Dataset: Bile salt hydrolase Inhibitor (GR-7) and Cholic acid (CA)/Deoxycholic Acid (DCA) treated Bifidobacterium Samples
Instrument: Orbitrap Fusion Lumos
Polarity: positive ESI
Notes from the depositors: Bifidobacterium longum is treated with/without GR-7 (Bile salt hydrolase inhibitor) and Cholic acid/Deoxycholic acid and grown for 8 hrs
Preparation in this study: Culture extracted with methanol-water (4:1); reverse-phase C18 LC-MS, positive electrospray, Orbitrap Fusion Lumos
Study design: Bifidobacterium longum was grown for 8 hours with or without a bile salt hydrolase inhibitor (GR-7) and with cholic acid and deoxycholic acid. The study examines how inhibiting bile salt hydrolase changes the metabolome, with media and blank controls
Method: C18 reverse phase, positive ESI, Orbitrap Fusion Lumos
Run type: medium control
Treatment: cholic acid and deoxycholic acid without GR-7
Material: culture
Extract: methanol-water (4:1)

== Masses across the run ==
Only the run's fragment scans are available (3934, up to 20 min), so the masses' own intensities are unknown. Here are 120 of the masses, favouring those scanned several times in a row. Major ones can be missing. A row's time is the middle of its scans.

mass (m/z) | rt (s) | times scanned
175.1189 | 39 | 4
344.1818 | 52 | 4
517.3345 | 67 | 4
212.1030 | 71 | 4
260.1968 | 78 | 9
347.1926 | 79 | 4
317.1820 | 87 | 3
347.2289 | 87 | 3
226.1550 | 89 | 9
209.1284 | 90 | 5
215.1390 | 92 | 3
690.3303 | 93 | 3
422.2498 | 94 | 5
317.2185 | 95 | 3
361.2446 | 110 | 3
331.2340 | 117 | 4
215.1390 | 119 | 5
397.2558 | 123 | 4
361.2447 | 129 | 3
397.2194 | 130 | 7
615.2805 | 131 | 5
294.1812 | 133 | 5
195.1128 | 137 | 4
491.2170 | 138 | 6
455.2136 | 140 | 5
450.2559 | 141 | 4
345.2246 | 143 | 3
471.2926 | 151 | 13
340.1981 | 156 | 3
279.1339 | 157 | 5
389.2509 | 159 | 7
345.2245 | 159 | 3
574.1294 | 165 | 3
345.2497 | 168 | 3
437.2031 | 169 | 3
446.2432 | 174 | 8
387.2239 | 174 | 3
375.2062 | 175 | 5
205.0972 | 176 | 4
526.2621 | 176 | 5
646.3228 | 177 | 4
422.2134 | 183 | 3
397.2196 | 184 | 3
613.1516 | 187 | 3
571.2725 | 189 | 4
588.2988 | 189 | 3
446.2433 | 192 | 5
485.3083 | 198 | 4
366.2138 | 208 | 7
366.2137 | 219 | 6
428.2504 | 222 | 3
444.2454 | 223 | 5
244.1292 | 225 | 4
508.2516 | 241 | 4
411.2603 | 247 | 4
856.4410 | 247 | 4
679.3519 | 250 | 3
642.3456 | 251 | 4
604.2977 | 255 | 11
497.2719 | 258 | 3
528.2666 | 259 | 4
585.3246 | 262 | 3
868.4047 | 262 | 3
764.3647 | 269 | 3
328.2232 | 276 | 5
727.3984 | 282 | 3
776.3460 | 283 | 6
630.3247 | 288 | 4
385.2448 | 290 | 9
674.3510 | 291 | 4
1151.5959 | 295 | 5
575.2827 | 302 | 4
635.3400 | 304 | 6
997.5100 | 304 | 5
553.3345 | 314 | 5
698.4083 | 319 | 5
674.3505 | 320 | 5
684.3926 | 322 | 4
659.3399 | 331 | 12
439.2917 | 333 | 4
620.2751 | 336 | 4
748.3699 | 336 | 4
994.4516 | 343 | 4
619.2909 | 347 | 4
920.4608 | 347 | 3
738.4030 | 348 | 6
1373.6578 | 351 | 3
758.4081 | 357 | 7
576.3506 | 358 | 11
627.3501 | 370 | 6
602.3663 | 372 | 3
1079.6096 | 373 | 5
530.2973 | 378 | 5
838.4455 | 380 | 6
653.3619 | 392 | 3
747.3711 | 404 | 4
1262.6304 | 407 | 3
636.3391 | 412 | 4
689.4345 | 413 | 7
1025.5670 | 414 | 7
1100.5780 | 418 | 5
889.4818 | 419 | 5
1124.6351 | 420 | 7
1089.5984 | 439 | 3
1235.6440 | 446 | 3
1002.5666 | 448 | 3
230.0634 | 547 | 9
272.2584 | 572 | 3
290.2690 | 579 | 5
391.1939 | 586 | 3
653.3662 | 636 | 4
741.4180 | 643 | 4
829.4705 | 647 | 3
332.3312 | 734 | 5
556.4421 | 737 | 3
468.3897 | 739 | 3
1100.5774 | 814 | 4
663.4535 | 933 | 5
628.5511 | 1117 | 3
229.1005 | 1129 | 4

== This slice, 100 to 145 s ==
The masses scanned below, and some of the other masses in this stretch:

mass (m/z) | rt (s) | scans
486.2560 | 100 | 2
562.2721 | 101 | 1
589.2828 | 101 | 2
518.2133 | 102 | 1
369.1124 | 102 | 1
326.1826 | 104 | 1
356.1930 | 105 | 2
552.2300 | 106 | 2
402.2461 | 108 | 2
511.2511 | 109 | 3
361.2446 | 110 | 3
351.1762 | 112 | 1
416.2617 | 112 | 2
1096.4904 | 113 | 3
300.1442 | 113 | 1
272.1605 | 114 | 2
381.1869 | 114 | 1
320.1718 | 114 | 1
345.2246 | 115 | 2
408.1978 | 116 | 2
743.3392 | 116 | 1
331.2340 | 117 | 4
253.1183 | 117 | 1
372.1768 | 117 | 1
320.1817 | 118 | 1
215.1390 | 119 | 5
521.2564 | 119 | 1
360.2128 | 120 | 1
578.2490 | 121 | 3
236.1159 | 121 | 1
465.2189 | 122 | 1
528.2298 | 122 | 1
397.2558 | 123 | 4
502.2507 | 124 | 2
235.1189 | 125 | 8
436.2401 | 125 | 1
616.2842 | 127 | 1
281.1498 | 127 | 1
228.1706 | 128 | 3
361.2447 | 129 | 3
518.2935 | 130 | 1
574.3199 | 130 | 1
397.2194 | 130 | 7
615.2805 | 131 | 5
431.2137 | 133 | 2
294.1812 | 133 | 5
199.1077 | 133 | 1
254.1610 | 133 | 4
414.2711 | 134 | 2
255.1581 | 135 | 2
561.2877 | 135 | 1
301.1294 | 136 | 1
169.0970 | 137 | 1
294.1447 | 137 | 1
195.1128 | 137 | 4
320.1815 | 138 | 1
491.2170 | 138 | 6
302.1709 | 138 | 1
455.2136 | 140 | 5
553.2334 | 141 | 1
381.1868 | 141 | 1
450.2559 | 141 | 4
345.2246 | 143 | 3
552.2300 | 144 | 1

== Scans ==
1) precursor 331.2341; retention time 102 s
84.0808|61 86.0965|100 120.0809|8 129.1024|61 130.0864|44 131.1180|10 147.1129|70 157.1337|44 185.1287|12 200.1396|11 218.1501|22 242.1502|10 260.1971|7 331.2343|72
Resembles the [M+H]+ spectrum of isoleucylisoleucyllysine (CCC(C)C(N)C(=O)NC(C(=O)NC(CCCCN)C(=O)O)C(C)CC, m/z 373.2809); the precursor differs by -C3H6. So [M+H]+ of C15H30N4O4. The link is tentative.
Annotated peaks: m/z 84.0808 C5H10N+; m/z 86.0965 C5H12N+; m/z 120.0809 C8H10N+; m/z 129.1024 C6H13N2O+; m/z 130.0864 C6H12NO2+; m/z 147.1129 C6H15N2O2+; m/z 157.1337 C8H17N2O+; m/z 185.1287 C9H17N2O2+; m/z 200.1396 C9H18N3O2+; m/z 218.1501 C9H20N3O3+; m/z 260.1971 C12H26N3O3+ (loss of C3H5NO); m/z 331.2343 C15H31N4O4+ (precursor)

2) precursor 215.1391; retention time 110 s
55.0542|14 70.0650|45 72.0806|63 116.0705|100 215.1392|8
Likely Valylproline, CC(C)C(N)C(=O)N1CCCC1C(=O)O or a close isomer (C10H18N2O3, [M+H]+). Class: Carboxylic acids and derivatives.
Annotated peaks: m/z 55.0542 C4H7+; m/z 70.0650 C4H8N+; m/z 72.0806 C4H10N+; m/z 116.0705 C5H10NO2+ (loss of C5H9NO); m/z 215.1392 C10H19N2O3+ (precursor)

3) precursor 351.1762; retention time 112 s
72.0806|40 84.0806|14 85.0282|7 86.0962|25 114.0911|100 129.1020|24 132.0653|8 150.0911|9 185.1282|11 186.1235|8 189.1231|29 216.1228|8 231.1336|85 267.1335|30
Ion C14H27N2O8+, likely [M+H]+ of C14H26N2O8; structure open.
Chance of each structure for C14H26N2O8 [M+H]+: CC(NC(=O)C(NC1OC(CO)C(O)C(O)C1O)C(C)C)C(=O)O (in silico), p=0.10; other, p=0.90
Annotated peaks: m/z 72.0806 C4H10N+; m/z 84.0806 C5H10N+; m/z 85.0282 C4H5O2+; m/z 86.0962 C5H12N+; m/z 114.0911 C6H12NO+; m/z 129.1020 C6H13N2O+; m/z 132.0653 C5H10NO3+; m/z 150.0911 C9H12NO+; m/z 185.1282 C9H17N2O2+; m/z 189.1231 C8H17N2O3+; m/z 216.1228 C10H18NO4+; m/z 231.1336 C10H19N2O4+; m/z 267.1335 C13H19N2O4+

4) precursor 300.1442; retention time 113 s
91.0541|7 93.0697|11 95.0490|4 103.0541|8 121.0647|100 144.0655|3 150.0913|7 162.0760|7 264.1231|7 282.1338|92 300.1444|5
Ion C14H22NO6+, likely [M+H]+ of C14H21NO6; structure open.
Chance of each structure for C14H21NO6 [M+H]+: Oc1ccc(CCNCC2(O)OCC(O)C(O)C2O)cc1 (in silico), p=0.06; OCC1OC(O)(CNCCc2ccc(O)cc2)C(O)C1O (in silico), p=0.05; other, p=0.89
Annotated peaks: m/z 91.0541 C7H7+; m/z 93.0697 C7H9+; m/z 103.0541 C8H7+; m/z 121.0647 C8H9O+; m/z 150.0913 C9H12NO+; m/z 162.0760 C6H12NO4+; m/z 264.1231 C14H18NO4+ (loss of 2 H2O); m/z 282.1338 C14H20NO5+ (loss of H2O); m/z 300.1444 C14H22NO6+ (precursor)

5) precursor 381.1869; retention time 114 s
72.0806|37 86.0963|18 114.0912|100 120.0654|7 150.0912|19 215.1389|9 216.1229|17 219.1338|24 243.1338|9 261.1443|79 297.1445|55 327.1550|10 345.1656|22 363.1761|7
Ion C15H29N2O9+, likely [M+H]+ of C15H28N2O9; structure open.
Annotated peaks: m/z 72.0806 C4H10N+; m/z 86.0963 C5H12N+; m/z 114.0912 C6H12NO+; m/z 120.0654 C4H10NO3+; m/z 150.0912 C9H12NO+; m/z 215.1389 C10H19N2O3+; m/z 216.1229 C10H18NO4+; m/z 219.1338 C9H19N2O4+; m/z 243.1338 C11H19N2O4+; m/z 261.1443 C11H21N2O5+; m/z 297.1445 C14H21N2O5+; m/z 327.1550 C15H23N2O6+ (loss of 3 H2O); m/z 345.1656 C15H25N2O7+ (loss of 2 H2O); m/z 363.1761 C15H27N2O8+ (loss of H2O)

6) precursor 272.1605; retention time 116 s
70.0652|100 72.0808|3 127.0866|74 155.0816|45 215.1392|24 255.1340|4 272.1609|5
Ion C12H22N3O4+, likely [M+H]+ of C12H21N3O4; structure open.
Chance of each structure for C12H21N3O4 [M+H]+: Gly-Pro-Val, CC(C)C(NC(=O)C1CCCN1C(=O)CN)C(=O)O, p=0.55; other, p=0.45
Annotated peaks: m/z 70.0652 C4H8N+; m/z 127.0866 C6H11N2O+; m/z 155.0816 C7H11N2O2+; m/z 215.1392 C10H19N2O3+ (loss of C2H3NO); m/z 272.1609 C12H22N3O4+ (precursor)

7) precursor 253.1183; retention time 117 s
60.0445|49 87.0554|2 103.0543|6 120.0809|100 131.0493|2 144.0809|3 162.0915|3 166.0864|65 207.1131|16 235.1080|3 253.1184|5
Tentative: Ser-phe (C12H16N2O4, [M+H]+), C(O)C(N)C(=O)NC(Cc1ccccc1)C(=O)O, or a close isomer.
Annotated peaks: m/z 60.0445 C2H6NO+; m/z 87.0554 C3H7N2O+; m/z 120.0809 C8H10N+; m/z 131.0493 C9H7O+; m/z 144.0809 C10H10N+; m/z 162.0915 C10H12NO+ (loss of C2H5NO3); m/z 166.0864 C9H12NO2+ (loss of C3H5NO2); m/z 207.1131 C11H15N2O2+ (loss of CH2O2); m/z 235.1080 C12H15N2O3+ (loss of H2O); m/z 253.1184 C12H17N2O4+ (precursor)

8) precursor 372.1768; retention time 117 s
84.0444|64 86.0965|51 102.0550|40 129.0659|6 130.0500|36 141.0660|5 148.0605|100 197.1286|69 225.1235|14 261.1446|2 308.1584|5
Ion C16H26N3O7+, likely [M+H]+ of C16H25N3O7; structure open.
Chance of each structure: CC(C)CC(NC(=O)C1CCC(=O)N1)C(=O)NC(CCC(=O)O)C(=O)O as [M+H]+ (in silico), p=0.15; Glu-Leu-Glu, CC(C)CC(NC(=O)C(N)CCC(=O)O)C(=O)NC(CCC(=O)O)C(=O)O as [M+H-H2O]+, p=0.10; other, p=0.75
Annotated peaks: m/z 84.0444 C4H6NO+; m/z 86.0965 C5H12N+; m/z 102.0550 C4H8NO2+; m/z 129.0659 C5H9N2O2+; m/z 130.0500 C5H8NO3+; m/z 141.0660 C6H9N2O2+; m/z 148.0605 C5H10NO4+; m/z 197.1286 C10H17N2O2+; m/z 225.1235 C11H17N2O3+

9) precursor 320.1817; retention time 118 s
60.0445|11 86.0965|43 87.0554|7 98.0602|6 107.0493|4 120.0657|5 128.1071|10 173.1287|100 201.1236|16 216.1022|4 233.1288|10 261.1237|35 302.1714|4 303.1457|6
Ion C13H26N3O6+, likely [M+H]+ of C13H25N3O6; structure open.
Annotated peaks: m/z 60.0445 C2H6NO+; m/z 86.0965 C5H12N+; m/z 87.0554 C3H7N2O+; m/z 98.0602 C5H8NO+; m/z 120.0657 C4H10NO3+; m/z 128.1071 C7H14NO+; m/z 173.1287 C8H17N2O2+; m/z 201.1236 C9H17N2O3+; m/z 302.1714 C13H24N3O5+ (loss of H2O)

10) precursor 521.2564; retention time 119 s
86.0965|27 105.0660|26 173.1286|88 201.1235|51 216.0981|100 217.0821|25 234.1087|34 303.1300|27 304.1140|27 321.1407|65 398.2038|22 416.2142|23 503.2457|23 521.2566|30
Ion C20H37N6O10+, likely [M+H]+ of C20H36N6O10; structure open.
Annotated peaks: m/z 86.0965 C5H12N+; m/z 105.0660 C3H9N2O2+; m/z 173.1286 C8H17N2O2+; m/z 201.1235 C9H17N2O3+; m/z 216.0981 C8H14N3O4+; m/z 234.1087 C8H16N3O5+; m/z 303.1300 C11H19N4O6+; m/z 304.1140 C11H18N3O7+; m/z 321.1407 C11H21N4O7+; m/z 398.2038 C17H28N5O6+; m/z 416.2142 C17H30N5O7+; m/z 503.2457 C20H35N6O9+ (loss of H2O); m/z 521.2566 C20H37N6O10+ (precursor)

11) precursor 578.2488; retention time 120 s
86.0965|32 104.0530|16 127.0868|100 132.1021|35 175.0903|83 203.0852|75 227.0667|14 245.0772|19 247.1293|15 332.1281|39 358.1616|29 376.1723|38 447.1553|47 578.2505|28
Ion C23H40N5O10S+, likely [M+H]+ of C23H39N5O10S; structure open.
Chance of each structure for C23H39N5O10S [M+H]+: CCC(C)C(NC(=O)C(CC(=O)O)NC(=O)C(CCC(=O)O)NC(=O)C(CCSC)NC(=O)C(C)N)C(=O)O (in silico), p=0.10; other, p=0.90
Annotated peaks: m/z 86.0965 C5H12N+; m/z 104.0530 C4H10NS+; m/z 127.0868 C6H11N2O+; m/z 132.1021 C6H14NO2+; m/z 175.0903 C7H15N2OS+; m/z 227.0667 C9H11N2O5+; m/z 245.0772 C9H13N2O6+; m/z 247.1293 C10H19N2O5+; m/z 332.1281 C13H22N3O5S+; m/z 358.1616 C15H24N3O7+; m/z 578.2505 C23H40N5O10S+ (precursor)

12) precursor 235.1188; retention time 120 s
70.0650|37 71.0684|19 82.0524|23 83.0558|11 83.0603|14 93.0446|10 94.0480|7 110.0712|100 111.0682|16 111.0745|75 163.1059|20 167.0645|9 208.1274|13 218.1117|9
[M+H]+ of C11H14N4O2, probably Cyclo(his-pro), O=C1C(Cc2cnc[nH]2)N=C(O)C2CCCN12.
Chance of each structure for C11H14N4O2 [M+H]+: Cyclo(his-pro), O=C1C(Cc2cnc[nH]2)N=C(O)C2CCCN12, p=0.83; other, p=0.17
Annotated peaks: m/z 70.0650 C4H8N+ pyrrolinium (proline/pyrrolidine immonium); m/z 83.0603 C4H7N2+; m/z 93.0446 C5H5N2+; m/z 110.0712 C5H8N3+ histidine immonium

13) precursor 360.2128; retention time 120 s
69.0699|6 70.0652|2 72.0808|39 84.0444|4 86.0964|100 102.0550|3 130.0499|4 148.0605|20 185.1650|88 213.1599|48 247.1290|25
Ion C16H30N3O6+, likely [M+H]+ of C16H29N3O6; structure open.
Chance of each structure for C16H29N3O6 [M+H]+: Ile-Val-Glu, CCC(C)C(N)C(=O)NC(C(=O)NC(CCC(=O)O)C(=O)O)C(C)C, p=0.48; Leu-Val-Glu, CC(C)CC(N)C(=O)NC(C(=O)NC(CCC(=O)O)C(=O)O)C(C)C, p=0.06; Val-Ile-Glu, CCC(C)C(NC(=O)C(N)C(C)C)C(=O)NC(CCC(=O)O)C(=O)O, p=0.04; other, p=0.42
Annotated peaks: m/z 69.0699 C5H9+; m/z 72.0808 C4H10N+; m/z 86.0964 C5H12N+; m/z 148.0605 C5H10NO4+; m/z 185.1650 C10H21N2O+; m/z 213.1599 C11H21N2O2+; m/z 247.1290 C10H19N2O5+

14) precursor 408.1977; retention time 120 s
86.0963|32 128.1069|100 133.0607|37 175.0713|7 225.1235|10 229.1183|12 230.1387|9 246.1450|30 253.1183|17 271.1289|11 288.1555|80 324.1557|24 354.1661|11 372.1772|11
Ion C16H30N3O9+, likely [M+H]+ of C16H29N3O9; structure open. Class: Carboxylic acids and derivatives.
Annotated peaks: m/z 86.0963 C5H12N+; m/z 128.1069 C7H14NO+; m/z 133.0607 C4H9N2O3+; m/z 175.0713 C6H11N2O4+; m/z 225.1235 C11H17N2O3+; m/z 229.1183 C10H17N2O4+; m/z 230.1387 C11H20NO4+; m/z 246.1450 C10H20N3O4+; m/z 271.1289 C12H19N2O5+; m/z 288.1555 C12H22N3O5+; m/z 324.1557 C15H22N3O5+; m/z 354.1661 C16H24N3O6+ (loss of 3 H2O); m/z 372.1772 C16H26N3O7+ (loss of 2 H2O)

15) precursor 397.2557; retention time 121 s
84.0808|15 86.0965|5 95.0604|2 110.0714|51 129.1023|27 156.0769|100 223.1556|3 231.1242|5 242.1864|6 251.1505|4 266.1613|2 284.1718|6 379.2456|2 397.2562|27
[M+H]+ of C18H32N6O4; a weak lead is CC(C)CC(NC(=O)C(N)CCCCN)C(=O)NC(Cc1cnc[nH]1)C(=O)O or something close to it.
Chance of each structure for C18H32N6O4 [M+H]+: CC(C)CC(NC(=O)C(N)CCCCN)C(=O)NC(Cc1cnc[nH]1)C(=O)O, p=0.14; CCC(C)C(NC(=O)C(N)CCCCN)C(=O)NC(Cc1cnc[nH]1)C(=O)O, p=0.12; other, p=0.74
Annotated peaks: m/z 84.0808 C5H10N+; m/z 86.0965 C5H12N+; m/z 110.0714 C5H8N3+; m/z 129.1023 C6H13N2O+; m/z 156.0769 C6H10N3O2+; m/z 242.1864 C12H24N3O2+; m/z 284.1718 C12H22N5O3+; m/z 397.2562 C18H33N6O4+ (precursor)

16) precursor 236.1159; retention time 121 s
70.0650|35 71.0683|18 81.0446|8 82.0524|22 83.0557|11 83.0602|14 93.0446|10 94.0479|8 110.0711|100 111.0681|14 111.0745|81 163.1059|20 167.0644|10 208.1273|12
By mass alone: 110.0711 C5H8N3+, 93.0446 C5H5N2+, 83.0602 C4H7N2+, 81.0446 C4H5N2+, 70.0650 C4H8N+. Commonly read as 110.0711 (histidine immonium), 70.0650 (proline immonium), though other structures fit. No confident formula. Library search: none.

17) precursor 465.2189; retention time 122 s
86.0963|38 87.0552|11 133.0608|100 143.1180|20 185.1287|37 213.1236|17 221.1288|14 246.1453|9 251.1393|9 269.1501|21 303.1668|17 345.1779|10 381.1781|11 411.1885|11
Ion C18H33N4O10+, likely [M+H]+ of C18H32N4O10; structure open.
Annotated peaks: m/z 86.0963 C5H12N+; m/z 87.0552 C3H7N2O+; m/z 133.0608 C4H9N2O3+; m/z 143.1180 C7H15N2O+; m/z 185.1287 C9H17N2O2+; m/z 213.1236 C10H17N2O3+; m/z 221.1288 C12H17N2O2+; m/z 246.1453 C10H20N3O4+; m/z 251.1393 C13H19N2O3+; m/z 269.1501 C13H21N2O4+; m/z 303.1668 C12H23N4O5+

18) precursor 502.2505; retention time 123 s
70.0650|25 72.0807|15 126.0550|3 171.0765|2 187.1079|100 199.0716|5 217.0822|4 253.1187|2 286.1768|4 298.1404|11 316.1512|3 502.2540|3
Ion C21H36N5O9+, likely [M+H]+ of C21H35N5O9; structure open.
Annotated peaks: m/z 70.0650 C4H8N+; m/z 72.0807 C4H10N+; m/z 187.1079 C8H15N2O3+; m/z 199.0716 C8H11N2O4+; m/z 217.0822 C8H13N2O5+; m/z 298.1404 C13H20N3O5+; m/z 502.2540 C21H36N5O9+ (precursor)

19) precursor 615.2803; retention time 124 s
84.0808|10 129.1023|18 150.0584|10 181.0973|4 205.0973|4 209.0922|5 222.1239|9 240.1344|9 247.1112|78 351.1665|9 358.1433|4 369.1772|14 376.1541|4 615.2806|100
Ion C26H43N6O9S+, likely [M+H]+ of C26H42N6O9S; structure open.
Chance of each structure for C26H42N6O9S [M+H]+: CSCCC(NC(=O)C1CCCN1C(=O)C(CCC(=O)O)NC(=O)C(CCCCN)NC(=O)C1CCC(=O)N1)C(=O)O (in silico), p=0.23; other, p=0.77
Annotated peaks: m/z 84.0808 C5H10N+; m/z 129.1023 C6H13N2O+; m/z 150.0584 C5H12NO2S+; m/z 181.0973 C9H13N2O2+; m/z 205.0973 C11H13N2O2+; m/z 209.0922 C10H13N2O3+; m/z 222.1239 C11H16N3O2+; m/z 240.1344 C11H18N3O3+; m/z 351.1665 C16H23N4O5+; m/z 369.1772 C16H25N4O6+; m/z 615.2806 C26H43N6O9S+ (precursor)

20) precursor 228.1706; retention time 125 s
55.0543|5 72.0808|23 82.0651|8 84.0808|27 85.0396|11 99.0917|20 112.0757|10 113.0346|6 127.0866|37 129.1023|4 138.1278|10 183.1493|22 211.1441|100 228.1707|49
The ion is C11H22N3O2+. Class: Carboxylic acids and derivatives.
Chance of each structure for C11H21N3O2 [M+H]+: 3-(4-aminobutyl)-6-propan-2-ylpiperazine-2,5-dione, CC(C)C1NC(=O)C(CCCCN)NC1=O (in silico), p=0.10; other, p=0.90
Annotated peaks: m/z 55.0543 C4H7+; m/z 72.0808 C4H10N+; m/z 82.0651 C5H8N+; m/z 84.0808 C5H10N+; m/z 85.0396 C3H5N2O+; m/z 99.0917 C5H11N2+; m/z 112.0757 C6H10NO+; m/z 113.0346 C4H5N2O2+; m/z 127.0866 C6H11N2O+; m/z 138.1278 C9H16N+ (loss of C2H6N2O2); m/z 183.1493 C10H19N2O+ (loss of CH3NO); m/z 211.1441 C11H19N2O2+ (loss of NH3); m/z 228.1707 C11H22N3O2+ (precursor)

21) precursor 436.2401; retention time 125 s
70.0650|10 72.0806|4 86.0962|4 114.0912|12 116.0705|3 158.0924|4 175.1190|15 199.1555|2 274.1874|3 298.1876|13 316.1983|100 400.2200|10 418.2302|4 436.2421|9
By mass alone: 114.0912 C6H12NO+, 70.0650 C4H8N+. No confident formula. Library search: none.

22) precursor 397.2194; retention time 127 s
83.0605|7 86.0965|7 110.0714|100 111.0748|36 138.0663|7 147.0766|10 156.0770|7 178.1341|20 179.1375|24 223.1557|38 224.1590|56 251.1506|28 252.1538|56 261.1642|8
[M+H]+ of C17H28N6O5; a weak lead is CCC(C)C(NC(=O)C(N)Cc1cnc[nH]1)C(=O)NC(CCC(N)=O)C(=O)O or something close to it. Class: Polypeptides.
Chance of each structure for C17H28N6O5 [M+H]+: CCC(C)C(NC(=O)C(N)Cc1cnc[nH]1)C(=O)NC(CCC(N)=O)C(=O)O, p=0.14; other, p=0.86
Annotated peaks: m/z 83.0605 C4H7N2+; m/z 86.0965 C5H12N+; m/z 110.0714 C5H8N3+; m/z 138.0663 C6H8N3O+; m/z 147.0766 C5H11N2O3+; m/z 156.0770 C6H10N3O2+; m/z 178.1341 C10H16N3+; m/z 223.1557 C11H19N4O+; m/z 251.1506 C12H19N4O2+

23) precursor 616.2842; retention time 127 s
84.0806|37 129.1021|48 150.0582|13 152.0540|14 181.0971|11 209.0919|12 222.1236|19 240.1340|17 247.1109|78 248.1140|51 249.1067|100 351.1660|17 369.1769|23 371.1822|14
Ion C26H43N6O9S+, likely [M+H]+ of C26H42N6O9S; structure open. What was isolated is the M+1 isotope of that ion.

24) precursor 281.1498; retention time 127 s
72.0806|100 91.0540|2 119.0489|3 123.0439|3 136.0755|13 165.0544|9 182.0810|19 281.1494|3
[M+H]+, C14H20N2O4, C(C)(C)C(N)C(=O)NC(Cc1ccc(O)cc1)C(=O)O, Val-Tyr [level 2] Stereochemistry is not determined.
Annotated peaks: m/z 72.0806 C4H10N+ valine immonium; m/z 91.0540 C7H7+ benzyl/tropylium; m/z 119.0489 C8H7O+; m/z 123.0439 C7H7O2+; m/z 136.0755 C8H10NO+ tyrosine immonium; m/z 165.0544 C9H9O3+; m/z 182.0810 C9H12NO3+ (loss of C5H9NO); m/z 281.1494 C14H21N2O4+ (precursor)

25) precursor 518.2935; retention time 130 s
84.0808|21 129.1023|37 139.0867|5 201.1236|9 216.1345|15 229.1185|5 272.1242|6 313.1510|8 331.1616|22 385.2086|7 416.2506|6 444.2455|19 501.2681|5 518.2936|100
Ion C21H40N7O8+, likely [M+H]+ of C21H39N7O8; structure open.
Annotated peaks: m/z 84.0808 C5H10N+; m/z 129.1023 C6H13N2O+; m/z 139.0867 C7H11N2O+; m/z 201.1236 C9H17N2O3+; m/z 216.1345 C9H18N3O3+; m/z 272.1242 C11H18N3O5+; m/z 313.1510 C13H21N4O5+; m/z 331.1616 C13H23N4O6+; m/z 385.2086 C17H29N4O6+; m/z 416.2506 C18H34N5O6+; m/z 444.2455 C19H34N5O7+ (loss of C2H6N2O); m/z 518.2936 C21H40N7O8+ (precursor)

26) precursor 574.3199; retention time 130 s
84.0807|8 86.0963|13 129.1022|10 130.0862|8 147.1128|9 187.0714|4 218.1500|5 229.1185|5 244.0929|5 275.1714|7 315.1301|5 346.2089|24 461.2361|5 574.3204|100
Ion C24H44N7O9+, likely [M+H]+ of C24H43N7O9; structure open. Class: Carboxylic acids and derivatives.
Annotated peaks: m/z 84.0807 C5H10N+; m/z 86.0963 C5H12N+; m/z 129.1022 C6H13N2O+; m/z 130.0862 C6H12NO2+; m/z 147.1128 C6H15N2O2+; m/z 187.0714 C7H11N2O4+; m/z 218.1500 C9H20N3O3+; m/z 229.1185 C10H17N2O4+; m/z 244.0929 C9H14N3O5+; m/z 275.1714 C11H23N4O4+; m/z 315.1301 C12H19N4O6+; m/z 346.2089 C14H28N5O5+; m/z 461.2361 C18H33N6O8+; m/z 574.3204 C24H44N7O9+ (precursor)

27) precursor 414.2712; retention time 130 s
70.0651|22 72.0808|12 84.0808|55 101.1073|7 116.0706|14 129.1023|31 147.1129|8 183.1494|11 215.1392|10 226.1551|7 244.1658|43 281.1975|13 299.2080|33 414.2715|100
Ion C19H36N5O5+, likely [M+H]+ of C19H35N5O5; structure open.
Chance of each structure for C19H35N5O5 [M+H]+: CC(NC(=O)C(N)CCCCN)C(=O)NC(C(=O)N1CCCC1C(=O)O)C(C)C (in silico), p=0.17; other, p=0.83
Annotated peaks: m/z 70.0651 C4H8N+; m/z 72.0808 C4H10N+; m/z 84.0808 C5H10N+; m/z 101.1073 C5H13N2+; m/z 116.0706 C5H10NO2+; m/z 129.1023 C6H13N2O+; m/z 147.1129 C6H15N2O2+; m/z 183.1494 C10H19N2O+; m/z 215.1392 C10H19N2O3+; m/z 226.1551 C11H20N3O2+; m/z 244.1658 C11H22N3O3+; m/z 281.1975 C14H25N4O2+; m/z 299.2080 C14H27N4O3+; m/z 414.2715 C19H36N5O5+ (precursor)

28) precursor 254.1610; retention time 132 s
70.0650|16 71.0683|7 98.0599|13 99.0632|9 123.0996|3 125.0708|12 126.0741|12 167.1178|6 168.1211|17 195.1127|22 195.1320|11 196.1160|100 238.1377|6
Ion formula probably C11H20N5O2+. Much of the strong signal is not assigned to this ion.

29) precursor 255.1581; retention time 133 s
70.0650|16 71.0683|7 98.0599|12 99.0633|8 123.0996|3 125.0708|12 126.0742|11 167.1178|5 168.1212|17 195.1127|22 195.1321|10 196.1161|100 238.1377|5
By mass alone: 70.0650 C4H8N+. Commonly read as 70.0650 (proline immonium), though other structures fit. No confident formula. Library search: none.

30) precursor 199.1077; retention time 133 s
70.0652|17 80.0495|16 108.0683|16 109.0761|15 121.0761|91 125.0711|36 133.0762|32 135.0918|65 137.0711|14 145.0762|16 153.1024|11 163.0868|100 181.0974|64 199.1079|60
Ion C9H15N2O3+, likely [M+H]+ of C9H14N2O3; structure open.
Chance of each structure for C9H14N2O3 [M+H]+: 4-(6-methylpyrazin-2-yl)butane-1,2,3-triol, Cc1cncc(CC(O)C(O)CO)n1, p=0.16; 2-Methyl-3-(2',3',4'-trihydroxybutyl)pyrazine, Cc1nccnc1CC(O)C(O)CO, p=0.13; other, p=0.71
Annotated peaks: m/z 70.0652 C4H8N+; m/z 80.0495 C5H6N+; m/z 108.0683 C6H8N2+•; m/z 109.0761 C6H9N2+ (loss of C3H6O3); m/z 121.0761 C7H9N2+ (loss of C2H6O3); m/z 125.0711 C6H9N2O+ (loss of C3H6O2); m/z 133.0762 C8H9N2+; m/z 135.0918 C8H11N2+ (loss of CH2O2 + H2O); m/z 137.0711 C7H9N2O+ (loss of C2H6O2); m/z 145.0762 C9H9N2+ (loss of 3 H2O); m/z 153.1024 C8H13N2O+ (loss of CH2O2); m/z 163.0868 C9H11N2O+ (loss of 2 H2O); m/z 181.0974 C9H13N2O2+ (loss of H2O); m/z 199.1079 C9H15N2O3+ (precursor)

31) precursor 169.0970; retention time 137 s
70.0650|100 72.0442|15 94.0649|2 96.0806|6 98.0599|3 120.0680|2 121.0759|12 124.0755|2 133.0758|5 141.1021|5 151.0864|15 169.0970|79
[M+H]+ of C8H12N2O2; best candidate, uncertain: Cyclo(-Ala-Pro), CC1N=C(O)C2CCCN2C1=O.
Chance of each structure for C8H12N2O2 [M+H]+: Cyclo(-Ala-Pro), CC1N=C(O)C2CCCN2C1=O, p=0.69; other, p=0.31
Annotated peaks: m/z 70.0650 C4H8N+ (loss of C4H5NO2); m/z 72.0442 C3H6NO+ (loss of C5H7NO); m/z 96.0806 C6H10N+ (loss of C2H3NO2); m/z 121.0759 C7H9N2+ (loss of CH4O2); m/z 133.0758 C8H9N2+ (loss of 2 H2O); m/z 141.1021 C7H13N2O+ (loss of CO); m/z 151.0864 C8H11N2O+ (loss of H2O); m/z 169.0970 C8H13N2O2+ (precursor)

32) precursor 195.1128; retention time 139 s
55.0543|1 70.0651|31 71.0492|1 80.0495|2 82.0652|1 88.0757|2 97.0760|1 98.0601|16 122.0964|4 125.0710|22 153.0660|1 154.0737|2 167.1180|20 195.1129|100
The ion is C10H15N2O2+. Class: Carboxylic acids and derivatives.
Annotated peaks: m/z 70.0651 C4H8N+; m/z 80.0495 C5H6N+; m/z 88.0757 C4H10NO+; m/z 97.0760 C5H9N2+ (loss of C5H6O2); m/z 98.0601 C5H8NO+ (loss of C5H7NO); m/z 122.0964 C8H12N+ (loss of C2H3NO2); m/z 125.0710 C6H9N2O+ (loss of C4H6O); m/z 167.1180 C9H15N2O+ (loss of CO); m/z 195.1129 C10H15N2O2+ (precursor)

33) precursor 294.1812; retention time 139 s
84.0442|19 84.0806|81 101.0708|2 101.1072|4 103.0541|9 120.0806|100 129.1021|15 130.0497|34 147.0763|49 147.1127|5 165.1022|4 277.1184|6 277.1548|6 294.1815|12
The ion is C15H24N3O3+.
Annotated peaks: m/z 84.0442 C4H6NO+; m/z 84.0806 C5H10N+; m/z 103.0541 C8H7+; m/z 120.0806 C8H10N+; m/z 129.1021 C6H13N2O+; m/z 130.0497 C5H8NO3+; m/z 147.0763 C5H11N2O3+; m/z 147.1127 C6H15N2O2+; m/z 165.1022 C9H13N2O+; m/z 277.1548 C15H21N2O3+ (loss of NH3); m/z 294.1815 C15H24N3O3+ (precursor)

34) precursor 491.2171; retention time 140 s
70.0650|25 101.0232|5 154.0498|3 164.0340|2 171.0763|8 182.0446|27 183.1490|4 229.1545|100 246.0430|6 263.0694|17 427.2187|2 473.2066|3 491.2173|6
The ion is C20H35N4O8S+.
Annotated peaks: m/z 70.0650 C4H8N+; m/z 101.0232 C4H5O3+; m/z 171.0763 C7H11N2O3+; m/z 182.0446 C8H8NO4+; m/z 183.1490 C10H19N2O+; m/z 229.1545 C11H21N2O3+; m/z 246.0430 C9H12NO5S+; m/z 491.2173 C20H35N4O8S+ (precursor)

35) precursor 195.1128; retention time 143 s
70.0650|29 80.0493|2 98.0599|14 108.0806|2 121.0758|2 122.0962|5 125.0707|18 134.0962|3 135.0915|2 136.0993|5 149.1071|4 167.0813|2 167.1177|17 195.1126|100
The ion is C10H15N2O2+. Class: Carboxylic acids and derivatives.
Chance of each structure for C10H14N2O2 [M+H]+: O=C1C2CCCN2C(=O)C2CCCN12, p=0.44; C=CCC1NC(=O)C2CCCN2C1=O, p=0.09; 3,6-bis(prop-2-enyl)piperazine-2,5-dione, C=CCC1NC(=O)C(CC=C)NC1=O, p=0.03; other, p=0.44
Annotated peaks: m/z 70.0650 C4H8N+; m/z 80.0493 C5H6N+; m/z 98.0599 C5H8NO+ (loss of C5H7NO); m/z 108.0806 C7H10N+ (loss of C3H5NO2); m/z 121.0758 C7H9N2+ (loss of C3H6O2); m/z 122.0962 C8H12N+ (loss of C2H3NO2); m/z 125.0707 C6H9N2O+ (loss of C4H6O); m/z 134.0962 C9H12N+ (loss of CH3NO2); m/z 135.0915 C8H11N2+ (loss of C2H4O2); m/z 136.0993 C8H12N2+•; m/z 149.1071 C9H13N2+ (loss of CH2O2); m/z 167.0813 C8H11N2O2+ (loss of C2H4); m/z 167.1177 C9H15N2O+ (loss of CO); m/z 195.1126 C10H15N2O2+ (precursor)

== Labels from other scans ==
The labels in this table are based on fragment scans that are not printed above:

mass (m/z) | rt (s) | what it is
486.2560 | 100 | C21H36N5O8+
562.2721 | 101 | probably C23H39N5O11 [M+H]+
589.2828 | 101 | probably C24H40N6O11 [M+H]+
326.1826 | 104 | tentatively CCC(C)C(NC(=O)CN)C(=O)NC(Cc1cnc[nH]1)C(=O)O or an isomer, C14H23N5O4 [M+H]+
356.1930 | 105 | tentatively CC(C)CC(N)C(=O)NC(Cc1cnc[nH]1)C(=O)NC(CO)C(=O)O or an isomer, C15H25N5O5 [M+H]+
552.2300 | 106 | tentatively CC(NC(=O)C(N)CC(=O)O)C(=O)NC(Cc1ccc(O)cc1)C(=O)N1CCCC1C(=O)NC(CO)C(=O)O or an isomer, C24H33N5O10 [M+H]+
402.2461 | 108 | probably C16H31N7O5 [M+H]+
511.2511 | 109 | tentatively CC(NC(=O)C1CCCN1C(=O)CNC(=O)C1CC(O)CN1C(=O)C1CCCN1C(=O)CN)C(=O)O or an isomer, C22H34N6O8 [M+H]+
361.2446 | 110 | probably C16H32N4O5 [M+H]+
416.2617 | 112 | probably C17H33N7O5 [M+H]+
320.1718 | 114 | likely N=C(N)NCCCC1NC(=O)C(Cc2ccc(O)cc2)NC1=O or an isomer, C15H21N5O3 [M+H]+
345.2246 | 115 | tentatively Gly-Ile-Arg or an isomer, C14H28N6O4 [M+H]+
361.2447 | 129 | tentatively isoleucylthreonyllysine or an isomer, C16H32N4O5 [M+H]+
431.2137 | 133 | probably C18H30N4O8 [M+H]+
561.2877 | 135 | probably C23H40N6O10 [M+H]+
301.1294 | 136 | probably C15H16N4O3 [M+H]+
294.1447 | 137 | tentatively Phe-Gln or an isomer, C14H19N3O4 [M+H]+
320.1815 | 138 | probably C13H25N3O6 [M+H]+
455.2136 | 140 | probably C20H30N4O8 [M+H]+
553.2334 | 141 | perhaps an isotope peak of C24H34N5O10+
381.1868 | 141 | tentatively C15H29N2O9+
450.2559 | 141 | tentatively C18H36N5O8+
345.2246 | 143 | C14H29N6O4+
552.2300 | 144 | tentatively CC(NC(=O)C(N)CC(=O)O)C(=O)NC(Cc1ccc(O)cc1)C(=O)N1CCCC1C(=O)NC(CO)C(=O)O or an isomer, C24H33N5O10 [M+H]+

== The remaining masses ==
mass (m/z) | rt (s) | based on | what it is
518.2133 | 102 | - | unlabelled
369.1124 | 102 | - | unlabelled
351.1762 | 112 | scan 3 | probably C14H26N2O8 [M+H]+
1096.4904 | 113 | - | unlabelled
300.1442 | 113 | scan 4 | probably C14H21NO6 [M+H]+
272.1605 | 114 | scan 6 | probably C12H21N3O4 [M+H]+
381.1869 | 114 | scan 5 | probably C15H28N2O9 [M+H]+
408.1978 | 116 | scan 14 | probably C16H29N3O9 [M+H]+
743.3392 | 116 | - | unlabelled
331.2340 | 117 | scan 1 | probably C15H30N4O4 [M+H]+
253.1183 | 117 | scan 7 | tentatively Ser-phe or an isomer, C12H16N2O4 [M+H]+
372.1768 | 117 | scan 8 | probably C16H25N3O7 [M+H]+
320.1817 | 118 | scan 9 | probably C13H25N3O6 [M+H]+
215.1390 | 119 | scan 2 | likely Valylproline or an isomer, C10H18N2O3 [M+H]+
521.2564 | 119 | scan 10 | probably C20H36N6O10 [M+H]+
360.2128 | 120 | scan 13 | probably C16H29N3O6 [M+H]+
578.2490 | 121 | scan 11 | probably C23H39N5O10S [M+H]+
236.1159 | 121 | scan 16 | unlabelled
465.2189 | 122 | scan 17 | probably C18H32N4O10 [M+H]+
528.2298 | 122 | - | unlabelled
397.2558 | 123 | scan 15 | tentatively CC(C)CC(NC(=O)C(N)CCCCN)C(=O)NC(Cc1cnc[nH]1)C(=O)O or an isomer, C18H32N6O4 [M+H]+
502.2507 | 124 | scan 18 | probably C21H35N5O9 [M+H]+
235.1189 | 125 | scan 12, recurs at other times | likely Cyclo(his-pro), C11H14N4O2 [M+H]+ (perhaps background, or a peak's tail)
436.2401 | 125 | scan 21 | unlabelled
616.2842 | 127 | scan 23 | perhaps an isotope peak of C26H43N6O9S+
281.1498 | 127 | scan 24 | putatively Val-Tyr, C14H20N2O4 [M+H]+
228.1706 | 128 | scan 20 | C11H22N3O2+
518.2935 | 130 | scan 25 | probably C21H39N7O8 [M+H]+
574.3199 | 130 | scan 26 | probably C24H43N7O9 [M+H]+
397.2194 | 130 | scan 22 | tentatively CCC(C)C(NC(=O)C(N)Cc1cnc[nH]1)C(=O)NC(CCC(N)=O)C(=O)O or an isomer, C17H28N6O5 [M+H]+
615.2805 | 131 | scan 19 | probably C26H42N6O9S [M+H]+
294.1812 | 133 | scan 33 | C15H24N3O3+
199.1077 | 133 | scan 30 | probably C9H14N2O3 [M+H]+
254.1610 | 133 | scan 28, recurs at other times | tentatively C11H20N5O2+ (the spectrum may be mixed) (perhaps background, or a peak's tail)
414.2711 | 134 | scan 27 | probably C19H35N5O5 [M+H]+
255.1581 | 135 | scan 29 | unlabelled
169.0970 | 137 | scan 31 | tentatively Cyclo(-Ala-Pro), C8H12N2O2 [M+H]+
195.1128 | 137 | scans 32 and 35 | C10H15N2O2+
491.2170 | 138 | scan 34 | C20H35N4O8S+
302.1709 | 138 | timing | probably [M+H-H2O]+ of the molecule that gives 320.1815 (C13H25N3O6)

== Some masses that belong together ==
- At 138 s, 2 masses probably come from one molecule, C13H25N3O6: 320.1815 [M+H]+ and 302.1709 [M+H-H2O]+.